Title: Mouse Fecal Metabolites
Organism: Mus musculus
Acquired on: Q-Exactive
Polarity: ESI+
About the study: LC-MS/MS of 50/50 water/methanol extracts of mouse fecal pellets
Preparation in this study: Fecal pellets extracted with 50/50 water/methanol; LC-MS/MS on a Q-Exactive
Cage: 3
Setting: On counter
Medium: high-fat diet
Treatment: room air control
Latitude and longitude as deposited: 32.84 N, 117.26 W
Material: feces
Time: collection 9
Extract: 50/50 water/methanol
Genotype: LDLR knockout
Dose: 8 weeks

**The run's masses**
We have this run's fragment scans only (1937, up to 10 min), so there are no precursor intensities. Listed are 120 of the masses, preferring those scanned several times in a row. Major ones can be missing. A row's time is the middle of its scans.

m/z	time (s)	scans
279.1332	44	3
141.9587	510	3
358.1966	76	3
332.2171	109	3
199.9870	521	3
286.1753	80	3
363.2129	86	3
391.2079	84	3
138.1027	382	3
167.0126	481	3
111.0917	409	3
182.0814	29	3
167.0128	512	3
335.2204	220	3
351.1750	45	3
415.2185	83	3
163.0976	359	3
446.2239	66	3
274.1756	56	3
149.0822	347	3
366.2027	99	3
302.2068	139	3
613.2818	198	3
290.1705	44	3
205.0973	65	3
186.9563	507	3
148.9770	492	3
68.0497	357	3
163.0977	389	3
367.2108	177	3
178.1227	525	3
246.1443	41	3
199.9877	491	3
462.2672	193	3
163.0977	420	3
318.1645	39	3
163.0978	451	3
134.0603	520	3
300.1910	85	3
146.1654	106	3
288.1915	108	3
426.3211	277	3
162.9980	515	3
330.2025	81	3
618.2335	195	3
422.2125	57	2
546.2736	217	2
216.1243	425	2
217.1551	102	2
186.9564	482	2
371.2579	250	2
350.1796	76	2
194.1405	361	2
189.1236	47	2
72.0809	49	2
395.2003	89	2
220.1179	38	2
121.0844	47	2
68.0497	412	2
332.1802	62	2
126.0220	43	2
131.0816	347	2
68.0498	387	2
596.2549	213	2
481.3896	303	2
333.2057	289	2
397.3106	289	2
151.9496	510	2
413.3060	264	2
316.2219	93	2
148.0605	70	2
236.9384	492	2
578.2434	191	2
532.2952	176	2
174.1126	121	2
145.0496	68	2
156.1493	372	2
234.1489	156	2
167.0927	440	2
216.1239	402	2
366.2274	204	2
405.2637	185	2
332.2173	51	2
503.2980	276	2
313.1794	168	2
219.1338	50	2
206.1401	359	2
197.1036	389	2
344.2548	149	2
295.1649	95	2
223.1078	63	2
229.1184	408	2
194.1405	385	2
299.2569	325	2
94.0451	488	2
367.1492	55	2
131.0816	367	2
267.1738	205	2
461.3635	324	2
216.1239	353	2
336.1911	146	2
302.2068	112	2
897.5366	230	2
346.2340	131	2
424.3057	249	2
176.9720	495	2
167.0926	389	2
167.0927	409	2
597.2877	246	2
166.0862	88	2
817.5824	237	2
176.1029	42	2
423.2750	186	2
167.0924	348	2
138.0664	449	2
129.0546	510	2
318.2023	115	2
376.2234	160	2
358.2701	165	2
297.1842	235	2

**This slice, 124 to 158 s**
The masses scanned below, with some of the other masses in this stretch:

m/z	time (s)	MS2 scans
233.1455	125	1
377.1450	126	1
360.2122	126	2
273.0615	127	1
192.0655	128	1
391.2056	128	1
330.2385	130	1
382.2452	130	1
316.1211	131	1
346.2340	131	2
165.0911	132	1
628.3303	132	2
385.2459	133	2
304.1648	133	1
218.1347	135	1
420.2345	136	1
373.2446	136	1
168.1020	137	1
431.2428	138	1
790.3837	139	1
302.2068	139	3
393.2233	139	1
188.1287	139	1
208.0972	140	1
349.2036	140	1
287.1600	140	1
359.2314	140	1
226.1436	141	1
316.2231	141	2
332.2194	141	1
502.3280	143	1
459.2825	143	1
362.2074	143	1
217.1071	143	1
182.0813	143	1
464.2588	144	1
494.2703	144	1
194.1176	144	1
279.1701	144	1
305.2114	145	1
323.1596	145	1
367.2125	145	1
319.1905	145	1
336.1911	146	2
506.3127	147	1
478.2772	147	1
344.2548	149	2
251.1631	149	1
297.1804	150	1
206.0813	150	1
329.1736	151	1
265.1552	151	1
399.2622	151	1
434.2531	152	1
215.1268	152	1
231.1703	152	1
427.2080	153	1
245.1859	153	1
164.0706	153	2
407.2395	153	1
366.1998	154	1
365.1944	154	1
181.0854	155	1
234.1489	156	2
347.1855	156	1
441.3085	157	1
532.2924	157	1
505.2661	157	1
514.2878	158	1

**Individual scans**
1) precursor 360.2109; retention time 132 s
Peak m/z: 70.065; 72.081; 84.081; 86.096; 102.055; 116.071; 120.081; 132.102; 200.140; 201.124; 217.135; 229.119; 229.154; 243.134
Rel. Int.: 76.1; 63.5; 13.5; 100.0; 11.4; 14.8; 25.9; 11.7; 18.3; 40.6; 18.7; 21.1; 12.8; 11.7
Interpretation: Ion C16H30N3O6+, likely [M+H]+ of C16H29N3O6; structure open. A better scan would help confirm this. Estimated probability 0.88.

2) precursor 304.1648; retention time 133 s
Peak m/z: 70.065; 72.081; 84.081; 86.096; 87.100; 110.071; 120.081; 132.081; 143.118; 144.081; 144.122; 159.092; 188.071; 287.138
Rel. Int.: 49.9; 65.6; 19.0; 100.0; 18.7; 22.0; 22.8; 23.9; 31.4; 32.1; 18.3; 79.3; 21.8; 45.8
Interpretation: [M+H]+ of C16H21N3O3; probably Val-trp, CC(C)C(N)C(=O)NC(Cc1c[nH]c2ccccc12)C(=O)O or a near isomer. Estimated probability 0.76. Class: Carboxylic acids and derivatives. A better scan would help confirm this.

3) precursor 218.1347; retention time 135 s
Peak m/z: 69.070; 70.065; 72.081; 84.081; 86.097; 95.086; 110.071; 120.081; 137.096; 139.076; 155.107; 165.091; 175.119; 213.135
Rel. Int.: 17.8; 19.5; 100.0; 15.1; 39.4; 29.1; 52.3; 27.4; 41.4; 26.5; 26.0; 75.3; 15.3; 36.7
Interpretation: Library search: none. No confident formula.

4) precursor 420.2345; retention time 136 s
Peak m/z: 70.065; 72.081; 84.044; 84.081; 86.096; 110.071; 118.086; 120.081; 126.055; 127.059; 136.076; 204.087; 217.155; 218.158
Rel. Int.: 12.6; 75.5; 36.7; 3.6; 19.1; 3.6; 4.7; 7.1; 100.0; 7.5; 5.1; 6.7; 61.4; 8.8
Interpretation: Best ion formula, uncertain: C18H34N3O8+. Estimated probability 0.52.

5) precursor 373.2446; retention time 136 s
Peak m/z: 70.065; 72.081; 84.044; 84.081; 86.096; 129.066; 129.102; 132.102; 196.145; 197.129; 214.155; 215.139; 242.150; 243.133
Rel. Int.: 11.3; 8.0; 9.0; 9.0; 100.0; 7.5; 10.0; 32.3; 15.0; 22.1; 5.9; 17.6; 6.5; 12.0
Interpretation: Tentatively Gln-Leu-Ile, CCC(C)C(NC(=O)C(CC(C)C)NC(=O)C(N)CCC(N)=O)C(=O)O or a related isomer (C17H32N4O5, [M+H]+). Estimated probability 0.51. Class: Carboxylic acids and derivatives.

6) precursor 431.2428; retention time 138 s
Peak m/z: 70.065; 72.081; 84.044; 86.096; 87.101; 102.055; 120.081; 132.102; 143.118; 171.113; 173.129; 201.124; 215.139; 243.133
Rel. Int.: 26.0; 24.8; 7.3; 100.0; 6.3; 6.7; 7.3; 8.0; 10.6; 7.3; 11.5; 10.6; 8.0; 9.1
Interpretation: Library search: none. No confident formula. Fragments with one fitting formula: 120.081 C8H10N+, 86.096 C5H12N+, 84.044 C4H6NO+, 72.081 C4H10N+, 70.065 C4H8N+. Commonly read as 86.096 (leucine or isoleucine immonium), 70.065 (proline immonium), though other structures fit.

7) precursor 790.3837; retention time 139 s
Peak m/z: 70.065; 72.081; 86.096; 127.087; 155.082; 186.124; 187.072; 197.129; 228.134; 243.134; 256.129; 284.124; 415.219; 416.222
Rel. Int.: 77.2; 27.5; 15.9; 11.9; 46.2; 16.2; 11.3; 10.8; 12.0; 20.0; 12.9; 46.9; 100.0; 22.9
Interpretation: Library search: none. No confident formula. Fragments with one fitting formula: 86.096 C5H12N+, 72.081 C4H10N+, 70.065 C4H8N+. Commonly read as 86.096 (leucine or isoleucine immonium), 70.065 (proline immonium), though other structures fit.

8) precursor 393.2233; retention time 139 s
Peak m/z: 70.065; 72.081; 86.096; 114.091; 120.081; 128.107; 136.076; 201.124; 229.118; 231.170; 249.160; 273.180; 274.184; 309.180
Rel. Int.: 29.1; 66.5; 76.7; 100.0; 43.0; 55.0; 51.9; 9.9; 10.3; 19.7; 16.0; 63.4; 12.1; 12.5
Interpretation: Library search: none. Formula candidates: C17H33N2O8+, score 0.21. Losses from the precursor: C6H10O5 to 231.170. Fragments with one fitting formula: 120.081 C8H10N+, 86.096 C5H12N+, 72.081 C4H10N+, 70.065 C4H8N+. Commonly read as 120.081 (phenylalanine immonium), 86.096 (leucine or isoleucine immonium), 70.065 (proline immonium), though other structures fit.

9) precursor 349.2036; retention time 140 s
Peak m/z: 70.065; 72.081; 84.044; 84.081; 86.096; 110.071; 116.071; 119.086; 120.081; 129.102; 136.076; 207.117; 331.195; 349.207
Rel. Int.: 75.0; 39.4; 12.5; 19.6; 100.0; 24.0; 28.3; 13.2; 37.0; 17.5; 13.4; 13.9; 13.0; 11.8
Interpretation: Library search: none. Formula candidates: C21H25N4O+, score 0.10; C19H30N2O2P+, score 0.09. Losses from the precursor: H2O to 331.195. Fragments with one fitting formula: 120.081 C8H10N+, 116.071 C5H10NO2+, 86.096 C5H12N+, 72.081 C4H10N+, 70.065 C4H8N+. Commonly read as 120.081 (phenylalanine immonium), 86.096 (leucine or isoleucine immonium), 70.065 (proline immonium), though other structures fit.

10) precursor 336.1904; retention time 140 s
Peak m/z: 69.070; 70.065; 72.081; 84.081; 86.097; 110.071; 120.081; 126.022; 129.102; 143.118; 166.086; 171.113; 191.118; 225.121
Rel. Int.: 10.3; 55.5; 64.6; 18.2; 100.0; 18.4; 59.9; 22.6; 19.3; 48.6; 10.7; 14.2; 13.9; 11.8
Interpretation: Tentatively Gly-Leu-Phe, CC(C)CC(NC(=O)CN)C(=O)NC(Cc1ccccc1)C(=O)O or a related isomer (C17H25N3O4, [M+H]+). Estimated probability 0.51.
Structure candidates for C17H25N3O4 [M+H]+, most likely first: Gly-Leu-Phe, CC(C)CC(NC(=O)CN)C(=O)NC(Cc1ccccc1)C(=O)O (11%); Leu-Gly-Phe, CC(C)CC(N)C(=O)NCC(=O)NC(Cc1ccccc1)C(=O)O (5%); something else (84%)

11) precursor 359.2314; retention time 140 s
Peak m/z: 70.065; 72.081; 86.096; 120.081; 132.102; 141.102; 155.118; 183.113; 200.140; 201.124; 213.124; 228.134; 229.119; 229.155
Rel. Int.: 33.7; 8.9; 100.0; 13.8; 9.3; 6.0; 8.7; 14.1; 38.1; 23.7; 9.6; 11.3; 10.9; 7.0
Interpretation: Assigned ions: 201.124 C9H17N2O3+, 200.140 C9H18N3O2+, 86.096 C5H12N+, 70.065 C4H8N+. Tentatively Leu-Asn-Ile, CCC(C)C(NC(=O)C(CC(N)=O)NC(=O)C(N)CC(C)C)C(=O)O or a related isomer (C16H30N4O5, [M+H]+). Estimated probability 0.51.
Structure candidates for C16H30N4O5 [M+H]+, most likely first: Leu-Asn-Ile, CCC(C)C(NC(=O)C(CC(N)=O)NC(=O)C(N)CC(C)C)C(=O)O (5%); Ile-Asn-Ile, CCC(C)C(N)C(=O)NC(CC(N)=O)C(=O)NC(C(=O)O)C(C)CC (5%); something else (90%)

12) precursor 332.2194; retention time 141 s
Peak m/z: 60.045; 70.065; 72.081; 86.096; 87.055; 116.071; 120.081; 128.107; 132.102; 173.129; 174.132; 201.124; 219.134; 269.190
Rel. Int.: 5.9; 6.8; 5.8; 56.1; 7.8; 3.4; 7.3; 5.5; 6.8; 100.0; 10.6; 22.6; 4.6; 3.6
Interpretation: Assigned product ions: 201.124 C9H17N2O3+, 173.129 C8H17N2O2+, 86.096 C5H12N+. Tentatively Ser-Ile-Leu, CCC(C)C(NC(=O)C(N)CO)C(=O)NC(CC(C)C)C(=O)O or a related isomer (C15H29N3O5, [M+H]+). Estimated probability 0.51. Class: Carboxylic acids and derivatives.

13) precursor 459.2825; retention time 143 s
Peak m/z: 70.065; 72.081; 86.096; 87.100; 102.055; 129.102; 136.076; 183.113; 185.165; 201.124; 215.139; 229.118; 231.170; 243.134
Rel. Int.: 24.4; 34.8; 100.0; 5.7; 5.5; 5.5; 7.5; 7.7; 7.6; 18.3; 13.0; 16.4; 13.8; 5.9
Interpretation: Best ion formula, uncertain: C21H39N4O7+. Estimated probability 0.70.

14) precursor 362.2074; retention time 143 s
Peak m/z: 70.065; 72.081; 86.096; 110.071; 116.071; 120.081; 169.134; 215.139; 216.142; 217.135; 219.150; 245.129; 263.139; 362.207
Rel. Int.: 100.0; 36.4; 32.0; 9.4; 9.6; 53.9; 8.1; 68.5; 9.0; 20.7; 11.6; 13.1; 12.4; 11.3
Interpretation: Assigned ions: 215.139 C10H19N2O3+, 120.081 C8H10N+, 70.065 C4H8N+. Ion C19H28N3O4+, likely [M+H]+ of C19H27N3O4; structure open. Estimated probability 0.80.
Structure candidates for C19H27N3O4 [M+H]+, most likely first: Pro-Phe-Val, CC(C)C(NC(=O)C(Cc1ccccc1)NC(=O)C1CCCN1)C(=O)O (9%); Phe-Pro-Val, CC(C)C(NC(=O)C1CCCN1C(=O)C(N)Cc1ccccc1)C(=O)O (3%); something else (88%)

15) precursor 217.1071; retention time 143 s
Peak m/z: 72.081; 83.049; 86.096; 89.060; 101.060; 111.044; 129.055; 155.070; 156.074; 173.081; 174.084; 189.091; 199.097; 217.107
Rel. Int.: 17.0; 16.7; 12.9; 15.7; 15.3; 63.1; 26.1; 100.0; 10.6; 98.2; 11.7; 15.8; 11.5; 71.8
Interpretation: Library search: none. No confident formula. Losses from the precursor: H2O to 199.097. Fragments with one fitting formula: 89.060 C4H9O2+, 86.096 C5H12N+, 72.081 C4H10N+. Commonly read as 89.060 (polyethylene glycol unit), though other structures fit.

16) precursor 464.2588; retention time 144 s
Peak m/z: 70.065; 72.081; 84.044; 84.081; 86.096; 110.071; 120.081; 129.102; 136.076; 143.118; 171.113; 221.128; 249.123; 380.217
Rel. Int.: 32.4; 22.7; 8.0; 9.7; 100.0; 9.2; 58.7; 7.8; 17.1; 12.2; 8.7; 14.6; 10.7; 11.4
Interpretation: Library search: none. No confident formula. Fragments with one fitting formula: 120.081 C8H10N+, 86.096 C5H12N+, 84.081 C5H10N+, 72.081 C4H10N+, 70.065 C4H8N+. Commonly read as 120.081 (phenylalanine immonium), 86.096 (leucine or isoleucine immonium), 70.065 (proline immonium), though other structures fit.

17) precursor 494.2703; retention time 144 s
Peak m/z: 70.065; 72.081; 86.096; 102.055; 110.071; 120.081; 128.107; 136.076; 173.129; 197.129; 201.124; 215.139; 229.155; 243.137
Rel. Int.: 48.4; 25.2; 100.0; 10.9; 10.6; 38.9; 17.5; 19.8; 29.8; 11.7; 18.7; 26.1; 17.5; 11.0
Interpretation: Fragments: 86.096 C5H12N+, 70.065 C4H8N+. Best ion formula, uncertain: C21H40N3O10+. Estimated probability 0.53.

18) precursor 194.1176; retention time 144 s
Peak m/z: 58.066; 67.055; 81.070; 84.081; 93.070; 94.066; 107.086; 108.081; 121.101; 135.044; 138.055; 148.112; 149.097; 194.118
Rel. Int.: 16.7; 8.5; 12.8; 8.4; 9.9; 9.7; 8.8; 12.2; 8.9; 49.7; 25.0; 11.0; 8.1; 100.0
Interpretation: Assigned ions: 138.055 C7H8NO2+, 135.044 C8H7O2+, 58.066 C3H8N+. Ion C11H16NO2+, likely [M+H]+ of C11H15NO2; structure open. Estimated probability 0.82.

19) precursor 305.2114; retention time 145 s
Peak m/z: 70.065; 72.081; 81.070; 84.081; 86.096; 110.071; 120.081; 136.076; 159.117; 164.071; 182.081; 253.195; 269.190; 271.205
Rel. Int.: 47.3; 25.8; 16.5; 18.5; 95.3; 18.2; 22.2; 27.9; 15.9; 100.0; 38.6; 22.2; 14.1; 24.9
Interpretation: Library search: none. No confident formula. Losses from the precursor: 2 H2O to 269.190. Fragments with one fitting formula: 86.096 C5H12N+, 84.081 C5H10N+, 81.070 C6H9+, 72.081 C4H10N+, 70.065 C4H8N+. Commonly read as 86.096 (leucine or isoleucine immonium), 84.081 (lysine or pipecolate immonium), 70.065 (proline immonium), though other structures fit.

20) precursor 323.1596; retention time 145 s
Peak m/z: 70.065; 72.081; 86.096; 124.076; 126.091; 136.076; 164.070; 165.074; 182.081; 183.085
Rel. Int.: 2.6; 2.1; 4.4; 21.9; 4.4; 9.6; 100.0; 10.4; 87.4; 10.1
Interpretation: Best ion formula, uncertain: C16H23N2O5+. Estimated probability 0.51.

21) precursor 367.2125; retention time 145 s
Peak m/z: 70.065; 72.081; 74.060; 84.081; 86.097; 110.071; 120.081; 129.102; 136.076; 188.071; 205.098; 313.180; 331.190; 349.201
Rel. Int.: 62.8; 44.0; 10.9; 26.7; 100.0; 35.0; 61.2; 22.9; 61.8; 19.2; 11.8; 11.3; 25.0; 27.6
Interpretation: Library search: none. Formula candidates: C21H27N4O2+, score 0.54. Top candidate: [M+H]+ of C21H26N4O2. Losses from the precursor: H2O to 349.201, 2 H2O to 331.190. Fragments with one fitting formula: 120.081 C8H10N+, 86.097 C5H12N+, 84.081 C5H10N+, 72.081 C4H10N+, 70.065 C4H8N+. Commonly read as 120.081 (phenylalanine immonium), 86.097 (leucine or isoleucine immonium), 84.081 (lysine or pipecolate immonium), though other structures fit.

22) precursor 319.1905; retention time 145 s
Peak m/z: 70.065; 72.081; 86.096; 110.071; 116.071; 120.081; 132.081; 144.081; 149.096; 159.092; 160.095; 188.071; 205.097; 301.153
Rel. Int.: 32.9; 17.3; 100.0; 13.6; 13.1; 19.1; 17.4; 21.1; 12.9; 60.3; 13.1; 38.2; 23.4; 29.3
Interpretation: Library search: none. No confident formula. Fragments with one fitting formula: 144.081 C10H10N+, 132.081 C9H10N+, 120.081 C8H10N+, 86.096 C5H12N+, 70.065 C4H8N+. Commonly read as 120.081 (phenylalanine immonium), 86.096 (leucine or isoleucine immonium), 70.065 (proline immonium), though other structures fit.

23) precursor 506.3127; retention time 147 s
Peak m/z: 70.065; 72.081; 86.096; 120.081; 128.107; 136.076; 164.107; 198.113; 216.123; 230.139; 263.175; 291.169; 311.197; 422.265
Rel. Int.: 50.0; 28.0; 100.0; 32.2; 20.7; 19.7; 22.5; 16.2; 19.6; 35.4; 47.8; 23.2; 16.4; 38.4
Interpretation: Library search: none. No confident formula. Fragments with one fitting formula: 120.081 C8H10N+, 86.096 C5H12N+, 72.081 C4H10N+, 70.065 C4H8N+. Commonly read as 120.081 (phenylalanine immonium), 86.096 (leucine or isoleucine immonium), 70.065 (proline immonium), though other structures fit.

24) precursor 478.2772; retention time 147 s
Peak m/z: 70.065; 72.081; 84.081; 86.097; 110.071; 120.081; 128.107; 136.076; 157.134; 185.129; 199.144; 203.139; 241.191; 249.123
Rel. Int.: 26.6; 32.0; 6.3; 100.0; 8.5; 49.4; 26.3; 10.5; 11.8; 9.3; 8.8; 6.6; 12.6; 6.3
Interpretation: Ion C21H40N3O9+, likely [M+H]+ of C21H39N3O9; structure open. A better scan would help confirm this. Estimated probability 0.83.

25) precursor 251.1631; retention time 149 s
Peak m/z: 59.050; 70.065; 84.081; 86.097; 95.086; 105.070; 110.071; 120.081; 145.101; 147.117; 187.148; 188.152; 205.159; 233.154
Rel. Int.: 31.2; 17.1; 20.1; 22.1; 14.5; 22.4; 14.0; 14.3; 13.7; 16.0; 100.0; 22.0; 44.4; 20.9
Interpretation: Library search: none. No confident formula. Losses from the precursor: H2O to 233.154, CH2O2 to 205.159, CH2O2 + H2O to 187.148. Fragments with one fitting formula: 105.070 C8H9+, 86.097 C5H12N+, 84.081 C5H10N+, 70.065 C4H8N+, 59.050 C3H7O+. Commonly read as 86.097 (leucine or isoleucine immonium), 84.081 (lysine or pipecolate immonium), 70.065 (proline immonium), though other structures fit.

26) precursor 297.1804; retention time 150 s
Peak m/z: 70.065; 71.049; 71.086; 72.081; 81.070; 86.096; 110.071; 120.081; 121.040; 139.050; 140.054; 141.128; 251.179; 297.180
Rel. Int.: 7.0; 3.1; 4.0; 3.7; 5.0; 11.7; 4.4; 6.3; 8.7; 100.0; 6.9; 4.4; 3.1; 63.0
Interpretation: Best ion formula, uncertain: C15H25N2O4+. This ion alone may not settle the call. Estimated probability 0.82.

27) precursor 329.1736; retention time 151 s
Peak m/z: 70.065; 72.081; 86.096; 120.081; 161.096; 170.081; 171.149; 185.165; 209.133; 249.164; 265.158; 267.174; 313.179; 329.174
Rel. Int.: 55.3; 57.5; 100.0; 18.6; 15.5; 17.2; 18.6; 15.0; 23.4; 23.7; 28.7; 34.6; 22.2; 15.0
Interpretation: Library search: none. No confident formula. Losses from the precursor: CH2O2 + H2O to 265.158. Fragments with one fitting formula: 120.081 C8H10N+, 86.096 C5H12N+, 72.081 C4H10N+, 70.065 C4H8N+. Commonly read as 120.081 (phenylalanine immonium), 86.096 (leucine or isoleucine immonium), 70.065 (proline immonium), though other structures fit.

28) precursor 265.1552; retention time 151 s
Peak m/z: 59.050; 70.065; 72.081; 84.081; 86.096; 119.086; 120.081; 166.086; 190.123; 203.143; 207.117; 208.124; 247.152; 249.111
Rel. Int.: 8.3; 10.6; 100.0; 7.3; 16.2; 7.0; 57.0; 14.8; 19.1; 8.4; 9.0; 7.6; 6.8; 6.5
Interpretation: Ion formula C14H21N2O3+; adduct and structure open. Estimated probability 0.91. Class: Carboxylic acids and derivatives. A better scan would help confirm this.

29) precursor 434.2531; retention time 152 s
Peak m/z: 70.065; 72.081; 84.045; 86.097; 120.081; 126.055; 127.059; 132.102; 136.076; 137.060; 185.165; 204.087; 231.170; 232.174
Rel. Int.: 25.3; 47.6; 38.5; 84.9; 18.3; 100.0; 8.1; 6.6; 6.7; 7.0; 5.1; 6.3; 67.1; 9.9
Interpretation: Ion C19H36N3O8+, likely [M+H]+ of C19H35N3O8; structure open. Estimated probability 0.88.

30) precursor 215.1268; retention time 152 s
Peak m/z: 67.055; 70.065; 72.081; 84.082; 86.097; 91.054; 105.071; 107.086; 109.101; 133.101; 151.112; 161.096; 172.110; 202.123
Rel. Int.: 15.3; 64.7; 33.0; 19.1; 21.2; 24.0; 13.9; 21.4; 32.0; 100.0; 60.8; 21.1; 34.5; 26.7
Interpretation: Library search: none. No confident formula. Losses from the precursor: 3 H2O to 161.096, CH2O2 + H2O to 151.112. Fragments with one fitting formula: 109.101 C8H13+, 107.086 C8H11+, 86.097 C5H12N+, 72.081 C4H10N+, 70.065 C4H8N+. Commonly read as 86.097 (leucine or isoleucine immonium), 70.065 (proline immonium), though other structures fit.

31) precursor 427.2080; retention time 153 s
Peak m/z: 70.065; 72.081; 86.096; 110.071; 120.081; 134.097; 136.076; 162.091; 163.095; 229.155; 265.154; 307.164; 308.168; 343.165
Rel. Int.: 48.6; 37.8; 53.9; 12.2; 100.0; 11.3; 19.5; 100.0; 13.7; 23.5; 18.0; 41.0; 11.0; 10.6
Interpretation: Assigned product ions: 162.091 C10H12NO+, 120.081 C8H10N+, 86.096 C5H12N+. Best ion formula, uncertain: C20H31N2O8+. Estimated probability 0.51.

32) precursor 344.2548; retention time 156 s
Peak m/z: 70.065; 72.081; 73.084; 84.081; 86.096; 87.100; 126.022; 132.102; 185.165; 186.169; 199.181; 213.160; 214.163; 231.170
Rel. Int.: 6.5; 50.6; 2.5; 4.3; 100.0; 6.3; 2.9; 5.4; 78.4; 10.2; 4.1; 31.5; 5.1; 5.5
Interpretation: Fragment formulas: 185.165 C10H21N2O+, 86.096 C5H12N+. Ion C17H34N3O4+, likely [M+H]+ of C17H33N3O4; structure open. Estimated probability 0.99. Class: Polypeptides.
Structure candidates for C17H33N3O4 [M+H]+, most likely first: Val-Ile-Ile, CCC(C)C(NC(=O)C(NC(=O)C(N)C(C)C)C(C)CC)C(=O)O (6%); Val-Ile-Leu, CCC(C)C(NC(=O)C(N)C(C)C)C(=O)NC(CC(C)C)C(=O)O (4%); Val-Leu-Ile, CCC(C)C(NC(=O)C(CC(C)C)NC(=O)C(N)C(C)C)C(=O)O (3%); something else (87%)

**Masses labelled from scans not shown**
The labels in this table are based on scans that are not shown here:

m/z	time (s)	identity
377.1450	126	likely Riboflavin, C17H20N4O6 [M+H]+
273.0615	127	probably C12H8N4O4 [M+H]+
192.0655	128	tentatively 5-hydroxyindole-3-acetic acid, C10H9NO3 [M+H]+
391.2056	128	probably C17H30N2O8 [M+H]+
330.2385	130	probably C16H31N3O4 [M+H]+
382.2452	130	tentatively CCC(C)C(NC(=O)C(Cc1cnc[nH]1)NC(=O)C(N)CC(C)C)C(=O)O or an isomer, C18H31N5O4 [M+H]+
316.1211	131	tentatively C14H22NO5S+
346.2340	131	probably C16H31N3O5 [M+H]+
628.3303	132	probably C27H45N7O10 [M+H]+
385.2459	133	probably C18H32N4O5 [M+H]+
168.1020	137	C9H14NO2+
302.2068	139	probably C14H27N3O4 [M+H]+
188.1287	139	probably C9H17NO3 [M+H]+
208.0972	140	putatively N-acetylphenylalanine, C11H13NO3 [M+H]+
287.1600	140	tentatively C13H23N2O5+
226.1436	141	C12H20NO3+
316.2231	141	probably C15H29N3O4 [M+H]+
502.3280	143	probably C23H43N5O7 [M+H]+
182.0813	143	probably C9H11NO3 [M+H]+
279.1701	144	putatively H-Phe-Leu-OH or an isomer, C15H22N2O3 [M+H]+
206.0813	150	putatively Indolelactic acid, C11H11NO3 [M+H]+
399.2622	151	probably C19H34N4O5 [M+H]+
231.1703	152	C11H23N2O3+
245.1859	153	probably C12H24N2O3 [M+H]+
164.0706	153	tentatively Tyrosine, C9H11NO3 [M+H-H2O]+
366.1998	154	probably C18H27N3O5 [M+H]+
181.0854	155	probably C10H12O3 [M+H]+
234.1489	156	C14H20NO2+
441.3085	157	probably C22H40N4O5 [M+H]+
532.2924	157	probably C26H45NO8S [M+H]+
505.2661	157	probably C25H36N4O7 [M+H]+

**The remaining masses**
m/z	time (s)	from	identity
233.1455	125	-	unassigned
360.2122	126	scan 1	probably C16H29N3O6 [M+H]+
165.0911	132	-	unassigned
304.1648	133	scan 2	likely Val-trp or an isomer, C16H21N3O3 [M+H]+
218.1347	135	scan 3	unassigned
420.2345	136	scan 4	tentatively C18H34N3O8+
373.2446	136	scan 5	tentatively Gln-Leu-Ile or an isomer, C17H32N4O5 [M+H]+
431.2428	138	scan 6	unassigned
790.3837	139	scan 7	unassigned
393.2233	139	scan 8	unassigned
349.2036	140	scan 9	unassigned
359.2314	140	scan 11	tentatively Leu-Asn-Ile or an isomer, C16H30N4O5 [M+H]+
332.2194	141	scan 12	tentatively Ser-Ile-Leu or an isomer, C15H29N3O5 [M+H]+
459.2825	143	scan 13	tentatively C21H39N4O7+
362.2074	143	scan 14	probably C19H27N3O4 [M+H]+
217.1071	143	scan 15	unassigned
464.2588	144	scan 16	unassigned
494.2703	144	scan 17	tentatively C21H40N3O10+
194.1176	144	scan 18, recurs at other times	probably C11H15NO2 [M+H]+ (perhaps background, or a peak's tail)
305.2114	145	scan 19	unassigned
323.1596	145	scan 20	tentatively C16H23N2O5+
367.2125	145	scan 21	unassigned
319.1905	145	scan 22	unassigned
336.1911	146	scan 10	tentatively Gly-Leu-Phe or an isomer, C17H25N3O4 [M+H]+
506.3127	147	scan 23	unassigned
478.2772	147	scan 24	probably C21H39N3O9 [M+H]+
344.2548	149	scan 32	probably C17H33N3O4 [M+H]+
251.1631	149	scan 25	unassigned
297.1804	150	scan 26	tentatively C15H25N2O4+
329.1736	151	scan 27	unassigned
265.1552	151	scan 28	probably C14H21N2O3+
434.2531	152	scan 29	probably C19H35N3O8 [M+H]+
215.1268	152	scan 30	unassigned
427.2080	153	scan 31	tentatively C20H31N2O8+
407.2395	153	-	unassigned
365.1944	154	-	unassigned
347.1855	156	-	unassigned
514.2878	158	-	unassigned